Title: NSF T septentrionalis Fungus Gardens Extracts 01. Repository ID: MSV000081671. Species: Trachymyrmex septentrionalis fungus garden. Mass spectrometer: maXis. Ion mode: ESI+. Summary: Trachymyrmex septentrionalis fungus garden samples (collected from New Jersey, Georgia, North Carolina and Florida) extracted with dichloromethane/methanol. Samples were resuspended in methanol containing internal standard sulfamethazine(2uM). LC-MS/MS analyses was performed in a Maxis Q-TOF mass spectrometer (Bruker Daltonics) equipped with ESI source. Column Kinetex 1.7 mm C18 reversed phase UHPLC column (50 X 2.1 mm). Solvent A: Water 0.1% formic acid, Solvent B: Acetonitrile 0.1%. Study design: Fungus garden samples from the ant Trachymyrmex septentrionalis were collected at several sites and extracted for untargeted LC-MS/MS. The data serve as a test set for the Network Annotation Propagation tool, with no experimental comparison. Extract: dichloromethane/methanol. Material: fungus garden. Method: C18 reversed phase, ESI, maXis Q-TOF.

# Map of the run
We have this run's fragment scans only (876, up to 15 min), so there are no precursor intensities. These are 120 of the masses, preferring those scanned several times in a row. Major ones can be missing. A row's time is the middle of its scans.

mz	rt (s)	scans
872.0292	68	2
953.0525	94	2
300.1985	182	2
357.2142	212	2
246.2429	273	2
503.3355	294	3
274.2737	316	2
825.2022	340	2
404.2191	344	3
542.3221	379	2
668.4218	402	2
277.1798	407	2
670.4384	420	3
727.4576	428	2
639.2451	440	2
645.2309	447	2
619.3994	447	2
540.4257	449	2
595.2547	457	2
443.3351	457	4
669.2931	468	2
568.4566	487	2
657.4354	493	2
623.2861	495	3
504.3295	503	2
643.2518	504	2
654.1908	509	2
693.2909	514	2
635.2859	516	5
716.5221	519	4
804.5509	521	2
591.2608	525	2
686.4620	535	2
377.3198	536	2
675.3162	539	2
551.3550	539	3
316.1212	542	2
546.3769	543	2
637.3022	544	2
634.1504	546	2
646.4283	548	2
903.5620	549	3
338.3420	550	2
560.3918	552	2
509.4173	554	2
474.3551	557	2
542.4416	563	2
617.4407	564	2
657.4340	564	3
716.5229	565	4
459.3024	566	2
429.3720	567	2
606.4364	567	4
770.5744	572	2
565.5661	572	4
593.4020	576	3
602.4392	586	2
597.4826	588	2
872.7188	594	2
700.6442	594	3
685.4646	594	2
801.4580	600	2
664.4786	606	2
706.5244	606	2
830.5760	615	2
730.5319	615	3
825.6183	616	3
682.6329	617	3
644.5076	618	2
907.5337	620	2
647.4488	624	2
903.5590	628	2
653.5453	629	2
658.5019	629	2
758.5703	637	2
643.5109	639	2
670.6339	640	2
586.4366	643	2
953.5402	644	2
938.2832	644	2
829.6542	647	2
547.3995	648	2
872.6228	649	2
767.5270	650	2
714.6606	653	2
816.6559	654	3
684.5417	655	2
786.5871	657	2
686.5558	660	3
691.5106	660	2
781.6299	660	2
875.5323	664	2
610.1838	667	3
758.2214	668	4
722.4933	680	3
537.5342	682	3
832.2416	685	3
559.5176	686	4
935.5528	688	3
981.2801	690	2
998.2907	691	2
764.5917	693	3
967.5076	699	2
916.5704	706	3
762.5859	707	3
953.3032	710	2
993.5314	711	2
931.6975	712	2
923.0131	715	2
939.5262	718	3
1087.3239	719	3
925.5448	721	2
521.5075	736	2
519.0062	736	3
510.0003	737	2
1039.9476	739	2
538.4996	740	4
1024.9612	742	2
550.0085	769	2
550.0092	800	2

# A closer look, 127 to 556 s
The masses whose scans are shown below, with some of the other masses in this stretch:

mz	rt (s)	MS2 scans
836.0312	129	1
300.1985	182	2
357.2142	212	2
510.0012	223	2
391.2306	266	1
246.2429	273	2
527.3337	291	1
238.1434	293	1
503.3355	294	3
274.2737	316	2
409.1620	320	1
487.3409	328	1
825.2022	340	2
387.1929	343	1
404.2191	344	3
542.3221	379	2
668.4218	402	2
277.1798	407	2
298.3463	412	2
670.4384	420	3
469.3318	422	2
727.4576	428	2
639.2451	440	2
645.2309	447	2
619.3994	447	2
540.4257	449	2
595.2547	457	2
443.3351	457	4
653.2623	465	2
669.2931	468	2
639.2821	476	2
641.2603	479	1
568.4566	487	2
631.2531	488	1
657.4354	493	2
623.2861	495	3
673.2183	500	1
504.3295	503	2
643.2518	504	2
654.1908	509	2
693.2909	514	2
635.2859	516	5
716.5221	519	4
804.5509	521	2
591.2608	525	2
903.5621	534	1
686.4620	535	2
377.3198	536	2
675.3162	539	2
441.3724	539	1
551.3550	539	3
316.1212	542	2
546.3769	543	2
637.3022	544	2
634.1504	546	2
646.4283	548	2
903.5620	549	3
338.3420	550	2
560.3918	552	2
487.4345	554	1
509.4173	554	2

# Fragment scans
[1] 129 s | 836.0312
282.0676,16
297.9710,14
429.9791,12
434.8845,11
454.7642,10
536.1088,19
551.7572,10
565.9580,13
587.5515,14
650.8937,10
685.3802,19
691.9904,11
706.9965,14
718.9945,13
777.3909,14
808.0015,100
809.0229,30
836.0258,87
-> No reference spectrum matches. Formula: undetermined. Mass differences fit HCN to 809.0229, C2H4 to 808.0015.

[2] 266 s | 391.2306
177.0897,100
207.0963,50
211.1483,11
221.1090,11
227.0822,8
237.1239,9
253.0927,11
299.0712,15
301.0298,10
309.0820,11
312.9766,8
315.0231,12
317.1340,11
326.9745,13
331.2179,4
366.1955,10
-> [M+H]+ of C15H30N6O6, probably Hexa(methoxymethyl)melamine, COCN(COC)c1nc(N(COC)COC)nc(N(COC)COC)n1. Confidence 0.83.
Possible structures for C15H30N6O6 [M+H]+ (probability): Hexa(methoxymethyl)melamine, COCN(COC)c1nc(N(COC)COC)nc(N(COC)COC)n1 83%; other 17%

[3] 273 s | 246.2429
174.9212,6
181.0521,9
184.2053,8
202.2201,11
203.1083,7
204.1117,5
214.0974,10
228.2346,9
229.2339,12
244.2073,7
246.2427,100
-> Tentative composition C14H32NO2+.

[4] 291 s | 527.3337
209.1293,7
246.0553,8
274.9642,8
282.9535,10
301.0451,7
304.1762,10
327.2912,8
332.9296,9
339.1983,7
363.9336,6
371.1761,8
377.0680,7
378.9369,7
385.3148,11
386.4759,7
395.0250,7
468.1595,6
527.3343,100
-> Tentative composition C30H48NaO6+. A better scan would help confirm this.

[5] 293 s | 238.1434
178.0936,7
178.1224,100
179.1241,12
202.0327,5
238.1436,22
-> Ion C13H20NO3+, likely [M+H]+ of C13H19NO3; structure open. Confidence 0.83.

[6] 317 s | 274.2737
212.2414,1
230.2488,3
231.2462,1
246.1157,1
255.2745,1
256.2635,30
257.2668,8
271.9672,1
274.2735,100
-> Ion C16H36NO2+, likely [M+H]+ of C16H35NO2; structure open. A better scan would help confirm this. Confidence 0.83.
Possible structures for C16H35NO2 [M+H]+ (probability): Lauryldiethanolamine, CCCCCCCCCCCCN(CCO)CCO 16%; other 84%

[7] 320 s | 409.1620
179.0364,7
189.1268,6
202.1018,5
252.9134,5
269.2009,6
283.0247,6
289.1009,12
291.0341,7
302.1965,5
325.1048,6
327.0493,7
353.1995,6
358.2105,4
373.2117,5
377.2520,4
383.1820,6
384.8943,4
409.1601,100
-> Tentative composition C22H26NaO6+. A better scan would help confirm this.

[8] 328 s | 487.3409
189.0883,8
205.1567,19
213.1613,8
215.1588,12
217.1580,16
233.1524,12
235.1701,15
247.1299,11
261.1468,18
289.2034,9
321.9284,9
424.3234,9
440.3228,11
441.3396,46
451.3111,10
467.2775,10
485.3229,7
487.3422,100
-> Ion formula C30H47O5+; adduct and structure open.

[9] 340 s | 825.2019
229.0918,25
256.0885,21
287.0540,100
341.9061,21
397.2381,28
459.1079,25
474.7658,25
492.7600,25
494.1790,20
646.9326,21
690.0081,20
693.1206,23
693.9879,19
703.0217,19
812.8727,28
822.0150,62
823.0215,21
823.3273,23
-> Tentative composition C43H37O17+. Much of the strong signal is not assigned to this ion.

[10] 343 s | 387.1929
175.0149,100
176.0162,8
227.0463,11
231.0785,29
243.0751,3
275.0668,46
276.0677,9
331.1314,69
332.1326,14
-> Tentative composition C19H32O6P+. Confidence 0.66.
Possible structures for C19H31O6P [M+H]+ (probability): CC(C)(C)c1ccc(OP2(=O)OCC(CO)(CO)CO2)c(C(C)(C)C)c1 (in silico) 18%; other 82%

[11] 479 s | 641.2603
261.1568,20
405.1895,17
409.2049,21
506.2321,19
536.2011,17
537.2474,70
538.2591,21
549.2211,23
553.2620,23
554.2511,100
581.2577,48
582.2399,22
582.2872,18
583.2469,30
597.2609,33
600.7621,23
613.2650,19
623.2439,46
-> Tentative composition C35H37N4O8+.

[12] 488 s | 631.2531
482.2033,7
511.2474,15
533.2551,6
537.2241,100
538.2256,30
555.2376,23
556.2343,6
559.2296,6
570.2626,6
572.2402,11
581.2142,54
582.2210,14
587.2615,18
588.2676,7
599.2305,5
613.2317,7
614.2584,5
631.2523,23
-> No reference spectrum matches. Formula candidates: C28H43N2O12S+ 0.09. Mass differences fit CO2 to 587.2615.

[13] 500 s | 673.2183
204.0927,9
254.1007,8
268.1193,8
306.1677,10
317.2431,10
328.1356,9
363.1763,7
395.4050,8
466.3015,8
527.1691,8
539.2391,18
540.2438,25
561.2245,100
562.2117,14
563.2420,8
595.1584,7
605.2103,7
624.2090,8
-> Level 4: C34H35F3N2O7S | [M+H]+.

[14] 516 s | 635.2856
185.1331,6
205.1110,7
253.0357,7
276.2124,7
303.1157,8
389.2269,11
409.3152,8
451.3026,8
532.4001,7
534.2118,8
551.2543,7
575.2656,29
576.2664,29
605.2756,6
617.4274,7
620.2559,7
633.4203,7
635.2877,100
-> Tentative composition C37H39N4O6+. Another ion of the same compound would help confirm this.

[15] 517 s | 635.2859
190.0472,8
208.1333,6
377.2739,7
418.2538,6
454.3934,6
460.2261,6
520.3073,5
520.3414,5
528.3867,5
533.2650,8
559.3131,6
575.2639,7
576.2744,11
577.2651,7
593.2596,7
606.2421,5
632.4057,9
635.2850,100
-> Tentative composition C37H39N4O6+. Another ion of the same compound would help confirm this.

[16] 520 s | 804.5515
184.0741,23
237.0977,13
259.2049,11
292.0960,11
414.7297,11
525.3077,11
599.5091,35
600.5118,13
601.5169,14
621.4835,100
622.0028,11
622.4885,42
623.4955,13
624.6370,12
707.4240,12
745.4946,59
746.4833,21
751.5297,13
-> A weak lead: PC 36:4, C44H80NO8P, [M+Na]+. Confidence 0.62.

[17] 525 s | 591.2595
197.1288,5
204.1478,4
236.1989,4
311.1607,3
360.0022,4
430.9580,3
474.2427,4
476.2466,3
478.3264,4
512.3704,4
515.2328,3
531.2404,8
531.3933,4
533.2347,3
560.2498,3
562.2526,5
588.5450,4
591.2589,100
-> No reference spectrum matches. Formula: undetermined. Mass differences fit C2H4O2 to 531.2404.

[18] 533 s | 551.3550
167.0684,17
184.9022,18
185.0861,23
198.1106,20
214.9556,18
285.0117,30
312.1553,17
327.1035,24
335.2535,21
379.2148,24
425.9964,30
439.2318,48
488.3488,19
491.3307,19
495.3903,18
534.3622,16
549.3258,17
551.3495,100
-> Tentative composition C29H52NaO8+. A better scan would help confirm this.

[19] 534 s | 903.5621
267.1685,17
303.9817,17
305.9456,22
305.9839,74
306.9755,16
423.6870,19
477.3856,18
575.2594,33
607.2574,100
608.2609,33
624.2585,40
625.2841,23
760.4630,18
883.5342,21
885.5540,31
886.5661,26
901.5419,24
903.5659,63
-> Ion C55H75N4O7+, likely [M+H]+ of C55H74N4O7; structure open. Confidence 0.73. Likely class: Tetrapyrroles and derivatives. A better scan would help confirm this.
Possible structures for C55H74N4O7 [M+H]+ (probability): C=Cc1c(C)c2cc3nc(c4c5nc(cc6[nH]c(cc1[nH]2)c(C)c6CC)C(C)=C5C(=O)OC4(O)C(=O)OC)C(CCC(=O)OCC=C(C)CCCC(C)CCCC(C)CCCC(C)C)C3C 11%; C=Cc1c(C)c2cc3nc(c4c5nc(cc6[nH]c(cc1[nH]2)c(C)c6CC)C(C)=C5C1(O)OOC41C(=O)OC)C(CCC(=O)OCC=C(C)CCCC(C)CCCC(C)CCCC(C)C)C3C 3%; other 86%

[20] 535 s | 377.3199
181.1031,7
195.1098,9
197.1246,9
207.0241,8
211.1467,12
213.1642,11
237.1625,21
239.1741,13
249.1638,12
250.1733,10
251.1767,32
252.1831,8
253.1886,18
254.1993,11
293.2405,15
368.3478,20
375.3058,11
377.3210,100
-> Tentative composition C28H41+. A better scan would help confirm this.

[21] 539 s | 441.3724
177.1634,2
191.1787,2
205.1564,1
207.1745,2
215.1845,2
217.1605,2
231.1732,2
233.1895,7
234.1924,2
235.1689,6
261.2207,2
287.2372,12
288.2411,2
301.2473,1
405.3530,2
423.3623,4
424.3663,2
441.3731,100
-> Ion formula C30H49O2+; adduct and structure open. Confidence 1.00. Likely class: Prenol lipids.

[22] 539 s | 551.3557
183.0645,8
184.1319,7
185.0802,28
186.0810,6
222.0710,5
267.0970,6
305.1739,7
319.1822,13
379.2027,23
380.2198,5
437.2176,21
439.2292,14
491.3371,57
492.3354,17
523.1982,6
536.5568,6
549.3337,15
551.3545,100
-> Tentative composition C29H52NaO8+. A better scan would help confirm this.

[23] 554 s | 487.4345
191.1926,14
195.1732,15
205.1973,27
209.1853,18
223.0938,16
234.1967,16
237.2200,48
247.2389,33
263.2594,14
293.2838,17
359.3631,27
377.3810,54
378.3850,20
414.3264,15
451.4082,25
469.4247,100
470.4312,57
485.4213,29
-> Probably MG 26:0;O, C29H58O5, as [M+H]+.

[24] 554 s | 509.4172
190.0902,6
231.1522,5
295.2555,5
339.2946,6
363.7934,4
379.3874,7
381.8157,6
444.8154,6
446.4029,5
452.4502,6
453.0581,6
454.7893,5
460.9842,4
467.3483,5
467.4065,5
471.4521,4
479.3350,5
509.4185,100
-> Elutes with scan 23, and together they fit one molecule, C29H58O5, as [M+H]+ there and [M+Na]+ here. The ion is then C29H58NaO5+.

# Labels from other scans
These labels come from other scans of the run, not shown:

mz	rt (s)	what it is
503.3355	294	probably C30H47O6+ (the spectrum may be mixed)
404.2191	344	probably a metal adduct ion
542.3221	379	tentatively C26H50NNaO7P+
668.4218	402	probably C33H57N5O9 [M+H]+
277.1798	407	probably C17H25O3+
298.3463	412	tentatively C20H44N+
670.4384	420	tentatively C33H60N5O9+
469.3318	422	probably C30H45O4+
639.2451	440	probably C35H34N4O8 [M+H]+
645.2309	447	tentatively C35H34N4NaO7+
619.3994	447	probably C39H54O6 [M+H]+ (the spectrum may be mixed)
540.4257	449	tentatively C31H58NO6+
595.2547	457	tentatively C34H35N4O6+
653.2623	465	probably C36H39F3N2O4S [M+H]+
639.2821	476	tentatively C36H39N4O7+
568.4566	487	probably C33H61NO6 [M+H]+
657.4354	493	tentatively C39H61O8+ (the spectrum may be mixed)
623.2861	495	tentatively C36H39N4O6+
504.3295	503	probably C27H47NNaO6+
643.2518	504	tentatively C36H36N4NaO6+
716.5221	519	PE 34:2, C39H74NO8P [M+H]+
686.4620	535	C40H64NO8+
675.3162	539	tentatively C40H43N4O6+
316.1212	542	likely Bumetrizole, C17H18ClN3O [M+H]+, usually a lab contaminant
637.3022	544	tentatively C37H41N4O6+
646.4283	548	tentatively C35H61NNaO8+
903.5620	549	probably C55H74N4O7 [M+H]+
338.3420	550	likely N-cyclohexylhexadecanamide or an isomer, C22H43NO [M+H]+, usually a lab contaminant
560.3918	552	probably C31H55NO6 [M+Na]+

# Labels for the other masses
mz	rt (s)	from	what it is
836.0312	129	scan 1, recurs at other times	unlabelled (perhaps background, or a peak's tail)
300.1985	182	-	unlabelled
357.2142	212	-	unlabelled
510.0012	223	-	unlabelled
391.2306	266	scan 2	likely Hexa(methoxymethyl)melamine, C15H30N6O6 [M+H]+, usually a lab contaminant
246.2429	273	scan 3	tentatively C14H32NO2+
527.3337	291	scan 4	tentatively C30H48NaO6+
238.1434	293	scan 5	probably C13H19NO3 [M+H]+
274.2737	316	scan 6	probably C16H35NO2 [M+H]+
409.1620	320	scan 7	tentatively C22H26NaO6+
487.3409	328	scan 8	probably C30H47O5+
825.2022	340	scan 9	tentatively C43H37O17+ (the spectrum may be mixed)
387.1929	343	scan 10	tentatively C19H32O6P+
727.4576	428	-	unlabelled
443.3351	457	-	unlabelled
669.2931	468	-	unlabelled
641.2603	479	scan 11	tentatively C35H37N4O8+
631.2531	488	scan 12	unlabelled
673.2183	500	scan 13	probably C34H35F3N2O7S [M+H]+
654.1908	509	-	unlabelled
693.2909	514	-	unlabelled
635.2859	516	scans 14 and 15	tentatively C37H39N4O6+
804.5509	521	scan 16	tentatively PC 36:4, C44H80NO8P [M+Na]+
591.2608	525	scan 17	unlabelled
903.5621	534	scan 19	probably C55H74N4O7 [M+H]+
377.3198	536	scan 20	tentatively C28H41+
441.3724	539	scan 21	C30H49O2+
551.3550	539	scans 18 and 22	tentatively C29H52NaO8+
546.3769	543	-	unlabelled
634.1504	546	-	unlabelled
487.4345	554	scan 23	likely MG 26:0;O, C29H58O5 [M+H]+
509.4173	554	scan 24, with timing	probably [M+Na]+ of the molecule that gives 487.4345 (likely MG 26:0;O)

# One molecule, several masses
- At 554 s, 2 masses probably come from one molecule, likely MG 26:0;O (C29H58O5): 487.4345 [M+H]+ and 509.4173 [M+Na]+.